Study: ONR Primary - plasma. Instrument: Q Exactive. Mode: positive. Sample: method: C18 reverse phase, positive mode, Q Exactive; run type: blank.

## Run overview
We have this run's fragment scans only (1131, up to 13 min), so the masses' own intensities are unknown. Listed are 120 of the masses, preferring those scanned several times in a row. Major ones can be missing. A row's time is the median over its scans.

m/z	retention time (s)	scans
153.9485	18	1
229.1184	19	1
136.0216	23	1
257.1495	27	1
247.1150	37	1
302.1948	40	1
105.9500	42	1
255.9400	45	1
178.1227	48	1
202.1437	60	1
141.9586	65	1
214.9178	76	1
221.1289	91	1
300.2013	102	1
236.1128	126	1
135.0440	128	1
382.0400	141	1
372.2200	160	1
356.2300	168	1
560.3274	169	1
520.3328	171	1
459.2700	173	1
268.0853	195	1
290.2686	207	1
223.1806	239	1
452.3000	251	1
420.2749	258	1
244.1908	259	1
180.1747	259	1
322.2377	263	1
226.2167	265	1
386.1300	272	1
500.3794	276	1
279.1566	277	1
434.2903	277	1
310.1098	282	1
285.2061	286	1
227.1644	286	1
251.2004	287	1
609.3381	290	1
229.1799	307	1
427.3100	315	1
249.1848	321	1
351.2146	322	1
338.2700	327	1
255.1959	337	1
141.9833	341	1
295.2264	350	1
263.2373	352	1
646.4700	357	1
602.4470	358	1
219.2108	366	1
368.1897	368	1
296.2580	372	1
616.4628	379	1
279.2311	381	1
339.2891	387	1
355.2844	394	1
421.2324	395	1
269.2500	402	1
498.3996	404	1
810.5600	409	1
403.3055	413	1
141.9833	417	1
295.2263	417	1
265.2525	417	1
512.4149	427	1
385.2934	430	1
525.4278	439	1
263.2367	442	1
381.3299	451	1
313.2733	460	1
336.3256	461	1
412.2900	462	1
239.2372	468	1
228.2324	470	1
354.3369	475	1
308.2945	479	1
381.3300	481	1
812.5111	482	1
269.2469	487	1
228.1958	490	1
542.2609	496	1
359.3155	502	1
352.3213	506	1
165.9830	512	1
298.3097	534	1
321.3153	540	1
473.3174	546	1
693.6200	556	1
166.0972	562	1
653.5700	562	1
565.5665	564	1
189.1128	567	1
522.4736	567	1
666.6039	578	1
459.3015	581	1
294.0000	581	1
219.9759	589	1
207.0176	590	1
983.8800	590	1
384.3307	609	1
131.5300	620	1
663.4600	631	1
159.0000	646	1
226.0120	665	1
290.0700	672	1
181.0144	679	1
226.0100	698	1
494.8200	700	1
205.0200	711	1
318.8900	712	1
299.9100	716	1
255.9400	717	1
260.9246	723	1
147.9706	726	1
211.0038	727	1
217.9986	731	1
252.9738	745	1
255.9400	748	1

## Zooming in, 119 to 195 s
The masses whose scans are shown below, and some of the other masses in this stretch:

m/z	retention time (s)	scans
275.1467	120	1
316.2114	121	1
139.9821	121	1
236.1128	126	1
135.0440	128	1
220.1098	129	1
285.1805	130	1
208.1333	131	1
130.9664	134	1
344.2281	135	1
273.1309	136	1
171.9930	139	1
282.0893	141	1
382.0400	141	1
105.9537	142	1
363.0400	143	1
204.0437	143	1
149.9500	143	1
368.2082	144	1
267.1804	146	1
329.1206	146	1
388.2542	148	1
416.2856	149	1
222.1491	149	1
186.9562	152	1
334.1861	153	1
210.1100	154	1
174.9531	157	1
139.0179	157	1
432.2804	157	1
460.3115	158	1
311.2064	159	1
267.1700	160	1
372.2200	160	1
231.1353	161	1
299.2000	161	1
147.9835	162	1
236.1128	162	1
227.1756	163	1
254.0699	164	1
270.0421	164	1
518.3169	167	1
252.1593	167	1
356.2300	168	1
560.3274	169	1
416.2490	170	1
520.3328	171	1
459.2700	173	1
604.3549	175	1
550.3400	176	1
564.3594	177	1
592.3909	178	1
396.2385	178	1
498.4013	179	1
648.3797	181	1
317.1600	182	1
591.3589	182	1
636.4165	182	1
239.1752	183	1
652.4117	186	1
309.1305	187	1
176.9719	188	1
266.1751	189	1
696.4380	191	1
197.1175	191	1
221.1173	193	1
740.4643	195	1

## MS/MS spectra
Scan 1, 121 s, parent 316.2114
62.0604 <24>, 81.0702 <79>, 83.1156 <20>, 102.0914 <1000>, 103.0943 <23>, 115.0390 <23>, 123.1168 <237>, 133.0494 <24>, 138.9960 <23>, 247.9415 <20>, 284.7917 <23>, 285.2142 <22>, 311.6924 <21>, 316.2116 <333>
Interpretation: Likely formula C16H29NO5 ([M+H]+, ion C16H30NO5+). Estimated probability 0.90.
Structure candidates for C16H29NO5 [M+H]+, most likely first:
COC(=O)CCC(=O)OCCN1C(C)(C)CC(O)CC1(C)C: 11%
CC1(C)CC(OC(=O)CCCC(=O)O)CC(C)(C)N1CCO (in silico): 3%
COC(=O)CCC(=O)OC1CC(C)(C)N(CCO)C(C)(C)C1 (in silico): 3%
something else: 83%
Annotated peaks:
316.2116 = C16H30NO5+ (precursor)
123.1168 = C9H15+
102.0914 = C5H12NO+
81.0702 = C6H9+

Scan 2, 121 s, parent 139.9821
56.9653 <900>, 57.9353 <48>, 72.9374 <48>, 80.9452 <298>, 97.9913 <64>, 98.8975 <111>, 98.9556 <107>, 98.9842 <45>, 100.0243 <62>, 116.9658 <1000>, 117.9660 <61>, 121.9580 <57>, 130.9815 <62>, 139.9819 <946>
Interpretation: Reads as inorganic or metal-containing ion. Estimated probability 0.80.

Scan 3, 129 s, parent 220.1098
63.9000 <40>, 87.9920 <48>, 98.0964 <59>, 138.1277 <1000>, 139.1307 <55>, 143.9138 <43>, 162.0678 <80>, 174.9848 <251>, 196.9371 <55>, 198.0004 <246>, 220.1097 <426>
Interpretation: Fragments with one fitting formula: 138.1277 C9H16N+, 98.0964 C6H12N+. No confident formula. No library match.

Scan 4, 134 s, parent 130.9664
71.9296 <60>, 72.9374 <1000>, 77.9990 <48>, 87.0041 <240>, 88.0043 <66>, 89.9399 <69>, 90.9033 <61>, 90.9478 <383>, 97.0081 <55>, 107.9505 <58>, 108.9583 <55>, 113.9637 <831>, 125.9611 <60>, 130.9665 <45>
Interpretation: Reads as inorganic or metal-containing ion. Estimated probability 0.80.

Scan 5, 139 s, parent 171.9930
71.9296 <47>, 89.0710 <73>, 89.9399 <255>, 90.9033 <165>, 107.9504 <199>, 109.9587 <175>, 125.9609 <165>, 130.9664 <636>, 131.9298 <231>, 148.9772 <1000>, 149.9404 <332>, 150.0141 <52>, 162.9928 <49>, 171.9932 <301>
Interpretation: Reads as inorganic or metal-containing ion. Estimated probability 0.80.

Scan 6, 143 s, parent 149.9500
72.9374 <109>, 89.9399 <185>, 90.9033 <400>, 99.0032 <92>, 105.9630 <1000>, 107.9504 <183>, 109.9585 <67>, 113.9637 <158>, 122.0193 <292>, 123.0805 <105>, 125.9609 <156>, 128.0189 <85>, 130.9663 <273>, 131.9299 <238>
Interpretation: Reads as inorganic or metal-containing ion. Estimated probability 0.80.

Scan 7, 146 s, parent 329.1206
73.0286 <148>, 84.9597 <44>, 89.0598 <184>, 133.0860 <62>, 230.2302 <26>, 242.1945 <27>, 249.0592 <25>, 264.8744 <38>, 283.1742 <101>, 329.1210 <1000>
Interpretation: Fragments with one fitting formula: 133.0860 C6H13O3+, 89.0598 C4H9O2+, 73.0286 C3H5O2+. Possible markers: 133.0860 (polyethylene glycol unit), 89.0598 (polyethylene glycol unit). No confident formula. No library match.

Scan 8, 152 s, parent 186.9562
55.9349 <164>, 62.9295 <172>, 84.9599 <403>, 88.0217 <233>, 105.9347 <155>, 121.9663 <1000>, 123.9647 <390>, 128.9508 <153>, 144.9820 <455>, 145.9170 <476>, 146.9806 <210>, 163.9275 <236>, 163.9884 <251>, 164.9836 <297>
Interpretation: Reads as inorganic or metal-containing ion. Estimated probability 0.80.

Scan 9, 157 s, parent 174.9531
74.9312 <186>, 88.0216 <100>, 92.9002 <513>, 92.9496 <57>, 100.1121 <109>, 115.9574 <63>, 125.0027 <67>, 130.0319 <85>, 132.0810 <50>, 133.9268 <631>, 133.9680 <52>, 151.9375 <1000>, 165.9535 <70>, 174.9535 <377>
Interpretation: Reads as inorganic or metal-containing ion. Estimated probability 0.80.

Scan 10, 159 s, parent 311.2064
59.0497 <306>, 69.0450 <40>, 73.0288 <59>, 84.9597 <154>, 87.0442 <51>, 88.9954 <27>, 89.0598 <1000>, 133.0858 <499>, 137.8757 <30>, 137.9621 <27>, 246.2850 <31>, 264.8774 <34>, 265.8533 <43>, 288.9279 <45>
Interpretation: Likely formula C14H30O7 ([M+H]+, ion C14H31O7+). Estimated probability 0.95.
Structure candidates for C14H30O7 [M+H]+, most likely first:
CC(O)COC(C)COCCOCCOCCOCCO (in silico): 8%
CC(CO)OCC(C)OCCOCCOCCOCCO (in silico): 7%
CC(O)COCCOCCOCCOCCOCC(C)O (in silico): 3%
something else: 82%
Annotated peaks:
133.0858 = C6H13O3+
89.0598 = C4H9O2+
87.0442 = C4H7O2+
73.0288 = C3H5O2+
59.0497 = C3H7O+

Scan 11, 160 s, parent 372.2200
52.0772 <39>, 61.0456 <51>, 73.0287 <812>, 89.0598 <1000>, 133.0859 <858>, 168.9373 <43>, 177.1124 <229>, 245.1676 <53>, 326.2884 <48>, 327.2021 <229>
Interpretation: Likely formula C15H30O9 ([M+NH4]+, ion C15H34NO9+). Estimated probability 0.99. Likely class: Carboxylic acids and derivatives.
Structure candidates for C15H30O9 [M+NH4]+, most likely first:
O=COCCOCCOCCOCCOCCOCCOCCO (in silico): 22%
O=C(O)CCOCCOCCOCCOCCOCCOCCO: 5%
something else: 73%
Annotated peaks:
327.2021 = C14H31O8+ (loss of CH3NO)
177.1124 = C8H17O4+
133.0859 = C6H13O3+
89.0598 = C4H9O2+
73.0287 = C3H5O2+

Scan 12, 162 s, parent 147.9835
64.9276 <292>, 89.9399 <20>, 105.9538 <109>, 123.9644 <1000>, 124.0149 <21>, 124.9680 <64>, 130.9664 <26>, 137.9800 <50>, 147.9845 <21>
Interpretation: Reads as inorganic or metal-containing ion. Estimated probability 0.80.

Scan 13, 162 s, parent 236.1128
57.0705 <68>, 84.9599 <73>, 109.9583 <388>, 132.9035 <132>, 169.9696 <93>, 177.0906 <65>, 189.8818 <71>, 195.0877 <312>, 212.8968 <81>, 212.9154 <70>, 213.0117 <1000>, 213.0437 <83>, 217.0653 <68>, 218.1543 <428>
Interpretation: Fragments with one fitting formula: 57.0705 C4H9+. No confident formula. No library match.

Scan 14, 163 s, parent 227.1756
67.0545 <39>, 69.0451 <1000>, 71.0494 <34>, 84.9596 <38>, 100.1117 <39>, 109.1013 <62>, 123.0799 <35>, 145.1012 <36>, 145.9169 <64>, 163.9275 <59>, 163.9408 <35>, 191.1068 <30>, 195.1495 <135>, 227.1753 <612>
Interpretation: Likely formula C12H22N2O2 ([M+H]+, ion C12H23N2O2+). Estimated probability 0.87.
Annotated peaks:
227.1753 = C12H23N2O2+ (precursor)
195.1495 = C11H19N2O+ (loss of CH4O)
109.1013 = C8H13+
69.0451 = C3H5N2+

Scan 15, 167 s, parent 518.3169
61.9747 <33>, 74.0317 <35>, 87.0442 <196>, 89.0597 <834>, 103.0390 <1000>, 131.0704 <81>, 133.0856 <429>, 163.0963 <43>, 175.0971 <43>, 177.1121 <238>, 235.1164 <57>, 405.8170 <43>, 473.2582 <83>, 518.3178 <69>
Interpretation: Likely formula C22H44O12 ([M+NH4]+, ion C22H48NO12+). Estimated probability 0.93. Likely class: Carboxylic acids and derivatives.
Structure candidates for C22H44O12 [M+NH4]+, most likely first:
CCOC(=O)COCCOCCOCCOCCOCCOCCOCCOCCOCCO (in silico): 20%
COC(=O)CCOCCOCCOCCOCCOCCOCCOCCOCCOCCO: 3%
something else: 77%
Annotated peaks:
518.3178 = C22H48NO12+ (precursor)
473.2582 = C20H41O12+ (loss of C2H7N)
177.1121 = C8H17O4+
175.0971 = C8H15O4+
163.0963 = C7H15O4+
133.0856 = C6H13O3+
131.0704 = C6H11O3+
103.0390 = C4H7O3+
89.0597 = C4H9O2+
87.0442 = C4H7O2+

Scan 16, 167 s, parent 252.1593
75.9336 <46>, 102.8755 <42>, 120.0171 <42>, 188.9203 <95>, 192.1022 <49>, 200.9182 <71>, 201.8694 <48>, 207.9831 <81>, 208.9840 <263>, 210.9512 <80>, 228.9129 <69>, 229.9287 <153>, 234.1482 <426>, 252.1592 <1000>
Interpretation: Ion formula probably C14H22NO3+.

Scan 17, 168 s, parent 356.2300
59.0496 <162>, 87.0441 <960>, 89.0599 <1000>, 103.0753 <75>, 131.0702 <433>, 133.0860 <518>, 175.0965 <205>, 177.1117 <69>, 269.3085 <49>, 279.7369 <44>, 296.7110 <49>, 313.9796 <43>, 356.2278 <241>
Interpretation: Likely formula C15H30O8 ([M+NH4]+, ion C15H34NO8+). Estimated probability 0.92.
Structure candidates for C15H30O8 [M+NH4]+, most likely first:
COCCOCCOCCOCCOCCOCCC(=O)OC: 40%
COCCOCCOCCOCCOCCOCCOCC=O: 4%
something else: 56%
Annotated peaks:
356.2278 = C15H34NO8+ (precursor)
177.1117 = C8H17O4+
175.0965 = C8H15O4+
133.0860 = C6H13O3+
131.0702 = C6H11O3+
103.0753 = C5H11O2+
89.0599 = C4H9O2+
87.0441 = C4H7O2+
59.0496 = C3H7O+

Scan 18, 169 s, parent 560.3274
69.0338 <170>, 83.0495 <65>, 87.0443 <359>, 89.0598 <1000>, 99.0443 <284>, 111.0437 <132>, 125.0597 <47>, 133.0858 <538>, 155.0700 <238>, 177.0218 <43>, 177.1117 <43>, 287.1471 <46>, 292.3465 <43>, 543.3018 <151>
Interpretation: Likely formula C24H46O13 ([M+NH4]+, ion C24H50NO13+). Estimated probability 0.96.
Annotated peaks:
543.3018 = C24H47O13+ (loss of NH3)
177.1117 = C8H17O4+
155.0700 = C8H11O3+
133.0858 = C6H13O3+
125.0597 = C7H9O2+
111.0437 = C6H7O2+
99.0443 = C5H7O2+
89.0598 = C4H9O2+
87.0443 = C4H7O2+
83.0495 = C5H7O+
69.0338 = C4H5O+

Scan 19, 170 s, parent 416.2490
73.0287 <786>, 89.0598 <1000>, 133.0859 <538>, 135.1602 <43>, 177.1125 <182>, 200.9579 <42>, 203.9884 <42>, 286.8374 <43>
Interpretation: Likely formula C17H34O10 ([M+NH4]+, ion C17H38NO10+). Estimated probability 0.90. Likely class: Carboxylic acids and derivatives.
Structure candidates for C17H34O10 [M+NH4]+, most likely first:
O=COCCOCCOCCOCCOCCOCCOCCOCCO (in silico): 21%
something else: 79%
Annotated peaks:
177.1125 = C8H17O4+
133.0859 = C6H13O3+
89.0598 = C4H9O2+
73.0287 = C3H5O2+

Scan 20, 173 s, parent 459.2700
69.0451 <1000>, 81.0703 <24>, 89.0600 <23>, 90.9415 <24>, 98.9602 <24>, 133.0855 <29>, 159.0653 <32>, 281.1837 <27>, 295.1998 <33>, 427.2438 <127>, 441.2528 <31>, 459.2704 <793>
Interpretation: Neutral losses: CH4O to 427.2438. Fragments with one fitting formula: 69.0451 C3H5N2+. Ranked ion formulas (unconfirmed): C22H39N2O8+, score 0.37. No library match.

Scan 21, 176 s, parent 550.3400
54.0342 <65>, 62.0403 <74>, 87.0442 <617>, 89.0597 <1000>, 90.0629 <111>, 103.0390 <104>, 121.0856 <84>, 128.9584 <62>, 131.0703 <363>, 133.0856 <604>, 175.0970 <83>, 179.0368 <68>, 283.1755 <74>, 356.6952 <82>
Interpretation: Likely formula C23H48O13 ([M+NH4]+, ion C23H52NO13+). Estimated probability 0.84.
Annotated peaks:
283.1755 = C12H27O7+
175.0970 = C8H15O4+
133.0856 = C6H13O3+
131.0703 = C6H11O3+
121.0856 = C5H13O3+
103.0390 = C4H7O3+
89.0597 = C4H9O2+
87.0442 = C4H7O2+

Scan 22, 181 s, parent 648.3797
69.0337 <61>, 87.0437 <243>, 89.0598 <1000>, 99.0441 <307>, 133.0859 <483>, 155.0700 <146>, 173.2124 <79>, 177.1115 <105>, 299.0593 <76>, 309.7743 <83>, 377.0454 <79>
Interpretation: Likely formula C28H54O15 ([M+NH4]+, ion C28H58NO15+). Estimated probability 0.84.
Structure candidates for C28H54O15 [M+NH4]+, most likely first:
O=C(O)CCCCC(=O)OCCOCCOCCOCCOCCOCCOCCOCCOCCOCCOCCO: 20%
OCCOCCOCCOCCOCCOCCOC1COC2C(OCCOCCOCCOCCOCCO)COC12 (in silico): 5%
something else: 75%
Annotated peaks:
177.1115 = C8H17O4+
155.0700 = C8H11O3+
133.0859 = C6H13O3+
99.0441 = C5H7O2+
89.0598 = C4H9O2+
87.0437 = C4H7O2+
69.0337 = C4H5O+

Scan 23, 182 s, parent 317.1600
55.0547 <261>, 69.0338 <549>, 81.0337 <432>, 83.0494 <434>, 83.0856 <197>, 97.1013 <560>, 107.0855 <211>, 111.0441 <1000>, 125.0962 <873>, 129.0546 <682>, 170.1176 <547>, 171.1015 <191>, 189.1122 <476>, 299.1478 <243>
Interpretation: The ion is C15H25O7+. Estimated probability 0.99.
Annotated peaks:
299.1478 = C15H23O6+ (loss of H2O)
189.1122 = C9H17O4+
171.1015 = C9H15O3+
129.0546 = C6H9O3+
125.0962 = C8H13O+
111.0441 = C6H7O2+
107.0855 = C8H11+
97.1013 = C7H13+
83.0856 = C6H11+
83.0494 = C5H7O+
81.0337 = C5H5O+
69.0338 = C4H5O+
55.0547 = C4H7+

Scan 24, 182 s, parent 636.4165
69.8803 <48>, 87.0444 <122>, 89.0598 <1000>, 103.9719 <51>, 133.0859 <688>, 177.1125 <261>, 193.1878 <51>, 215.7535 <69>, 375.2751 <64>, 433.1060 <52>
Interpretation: Likely formula C28H58O14 ([M+NH4]+, ion C28H62NO14+). Estimated probability 0.92. Likely class: Organooxygen compounds.
Structure candidates for C28H58O14 [M+NH4]+, most likely first:
CCOCCOCCOCCOCCOCCOCCOCCOCCOCCOCCOCCOCCOCCO: 19%
OCCOCCOCCOCCOCCOCCOCCCCOCCOCCOCCOCCOCCOCCO (in silico): 13%
something else: 68%
Annotated peaks:
177.1125 = C8H17O4+
133.0859 = C6H13O3+
89.0598 = C4H9O2+
87.0444 = C4H7O2+

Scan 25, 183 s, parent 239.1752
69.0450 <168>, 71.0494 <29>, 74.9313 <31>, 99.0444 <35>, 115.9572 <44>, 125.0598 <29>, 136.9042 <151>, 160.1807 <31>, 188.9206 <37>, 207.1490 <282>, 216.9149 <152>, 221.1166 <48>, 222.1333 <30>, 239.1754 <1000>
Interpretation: Ion formula probably C13H23N2O2+.

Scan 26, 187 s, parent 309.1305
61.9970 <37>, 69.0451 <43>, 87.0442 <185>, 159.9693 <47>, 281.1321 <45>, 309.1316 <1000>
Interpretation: Fragments with one fitting formula: 87.0442 C4H7O2+, 69.0451 C3H5N2+. No confident formula. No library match.

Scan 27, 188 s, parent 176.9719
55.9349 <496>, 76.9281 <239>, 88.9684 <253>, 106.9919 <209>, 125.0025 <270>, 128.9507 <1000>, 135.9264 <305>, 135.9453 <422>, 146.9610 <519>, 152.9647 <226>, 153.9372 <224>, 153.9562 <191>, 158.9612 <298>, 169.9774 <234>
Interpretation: Reads as inorganic or metal-containing ion. Estimated probability 0.80.

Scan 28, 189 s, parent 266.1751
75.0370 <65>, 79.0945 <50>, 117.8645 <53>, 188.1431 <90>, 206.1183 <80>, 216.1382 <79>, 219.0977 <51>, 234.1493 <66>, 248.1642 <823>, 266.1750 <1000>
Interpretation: Likely formula C15H23NO3 ([M+H]+, ion C15H24NO3+). Estimated probability 0.77.
Annotated peaks:
266.1750 = C15H24NO3+ (precursor)
248.1642 = C15H22NO2+ (loss of H2O)
234.1493 = C14H20NO2+ (loss of CH4O)
216.1382 = C14H18NO+
206.1183 = C12H16NO2+ (loss of C3H8O)
188.1431 = C13H18N+ (loss of C2H6O3)

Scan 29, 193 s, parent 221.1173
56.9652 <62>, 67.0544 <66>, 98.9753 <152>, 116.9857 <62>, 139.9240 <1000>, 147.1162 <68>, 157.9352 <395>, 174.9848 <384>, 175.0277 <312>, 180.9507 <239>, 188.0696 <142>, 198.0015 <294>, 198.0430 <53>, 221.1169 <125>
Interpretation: Ion formula probably C13H17O3+. Another ion of the same compound would help confirm this. Some main peaks are unassigned, so the spectrum may be mixed.

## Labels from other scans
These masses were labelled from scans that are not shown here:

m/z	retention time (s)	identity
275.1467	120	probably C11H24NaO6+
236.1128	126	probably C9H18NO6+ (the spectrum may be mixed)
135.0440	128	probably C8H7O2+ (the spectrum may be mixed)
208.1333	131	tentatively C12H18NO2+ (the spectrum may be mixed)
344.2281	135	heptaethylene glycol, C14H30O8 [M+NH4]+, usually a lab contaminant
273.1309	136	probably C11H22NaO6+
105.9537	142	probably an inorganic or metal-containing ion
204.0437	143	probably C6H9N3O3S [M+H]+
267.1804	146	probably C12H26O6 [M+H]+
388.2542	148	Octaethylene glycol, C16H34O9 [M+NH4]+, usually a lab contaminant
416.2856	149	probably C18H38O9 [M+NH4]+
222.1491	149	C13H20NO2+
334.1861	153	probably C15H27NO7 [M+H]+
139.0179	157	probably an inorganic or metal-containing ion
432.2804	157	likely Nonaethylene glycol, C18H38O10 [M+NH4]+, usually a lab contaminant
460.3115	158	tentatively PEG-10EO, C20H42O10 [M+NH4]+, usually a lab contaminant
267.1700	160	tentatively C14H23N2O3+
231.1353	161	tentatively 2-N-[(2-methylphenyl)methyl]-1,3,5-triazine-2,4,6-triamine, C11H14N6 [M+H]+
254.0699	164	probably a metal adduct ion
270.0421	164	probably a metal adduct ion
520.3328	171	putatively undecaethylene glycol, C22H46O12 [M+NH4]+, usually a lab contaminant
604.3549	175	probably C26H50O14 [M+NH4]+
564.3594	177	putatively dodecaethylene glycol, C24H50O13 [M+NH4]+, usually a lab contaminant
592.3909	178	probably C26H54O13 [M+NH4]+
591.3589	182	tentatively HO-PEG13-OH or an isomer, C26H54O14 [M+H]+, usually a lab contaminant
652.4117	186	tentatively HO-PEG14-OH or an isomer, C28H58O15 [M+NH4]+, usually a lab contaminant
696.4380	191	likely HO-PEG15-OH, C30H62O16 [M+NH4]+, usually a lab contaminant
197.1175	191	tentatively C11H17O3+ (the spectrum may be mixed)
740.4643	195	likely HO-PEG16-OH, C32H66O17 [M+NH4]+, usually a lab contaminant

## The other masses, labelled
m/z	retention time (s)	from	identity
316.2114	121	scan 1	probably C16H29NO5 [M+H]+
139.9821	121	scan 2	probably an inorganic or metal-containing ion
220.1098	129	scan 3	unlabelled
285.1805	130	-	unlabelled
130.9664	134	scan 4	probably an inorganic or metal-containing ion
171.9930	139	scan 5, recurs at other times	probably an inorganic or metal-containing ion (perhaps background, or a peak's tail)
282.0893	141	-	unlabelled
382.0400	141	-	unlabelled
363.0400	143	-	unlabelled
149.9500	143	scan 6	probably an inorganic or metal-containing ion
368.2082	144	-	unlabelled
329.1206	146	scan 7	unlabelled
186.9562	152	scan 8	probably an inorganic or metal-containing ion
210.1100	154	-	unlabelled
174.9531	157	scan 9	probably an inorganic or metal-containing ion
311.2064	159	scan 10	probably C14H30O7 [M+H]+
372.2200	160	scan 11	probably C15H30O9 [M+NH4]+
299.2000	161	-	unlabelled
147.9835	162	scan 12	probably an inorganic or metal-containing ion
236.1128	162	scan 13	unlabelled
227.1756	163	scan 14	probably C12H22N2O2 [M+H]+
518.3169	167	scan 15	probably C22H44O12 [M+NH4]+
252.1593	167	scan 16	tentatively C14H22NO3+
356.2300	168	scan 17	probably C15H30O8 [M+NH4]+
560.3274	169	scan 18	probably C24H46O13 [M+NH4]+
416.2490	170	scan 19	probably C17H34O10 [M+NH4]+
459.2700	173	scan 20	unlabelled
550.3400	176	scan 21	probably C23H48O13 [M+NH4]+
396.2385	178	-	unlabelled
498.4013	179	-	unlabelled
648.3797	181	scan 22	probably C28H54O15 [M+NH4]+
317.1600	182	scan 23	C15H25O7+
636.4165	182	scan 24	probably C28H58O14 [M+NH4]+
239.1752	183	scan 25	tentatively C13H23N2O2+
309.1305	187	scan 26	unlabelled
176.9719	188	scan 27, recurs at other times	probably an inorganic or metal-containing ion (perhaps background, or a peak's tail)
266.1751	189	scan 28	probably C15H23NO3 [M+H]+
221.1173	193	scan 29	tentatively C13H17O3+ (the spectrum may be mixed)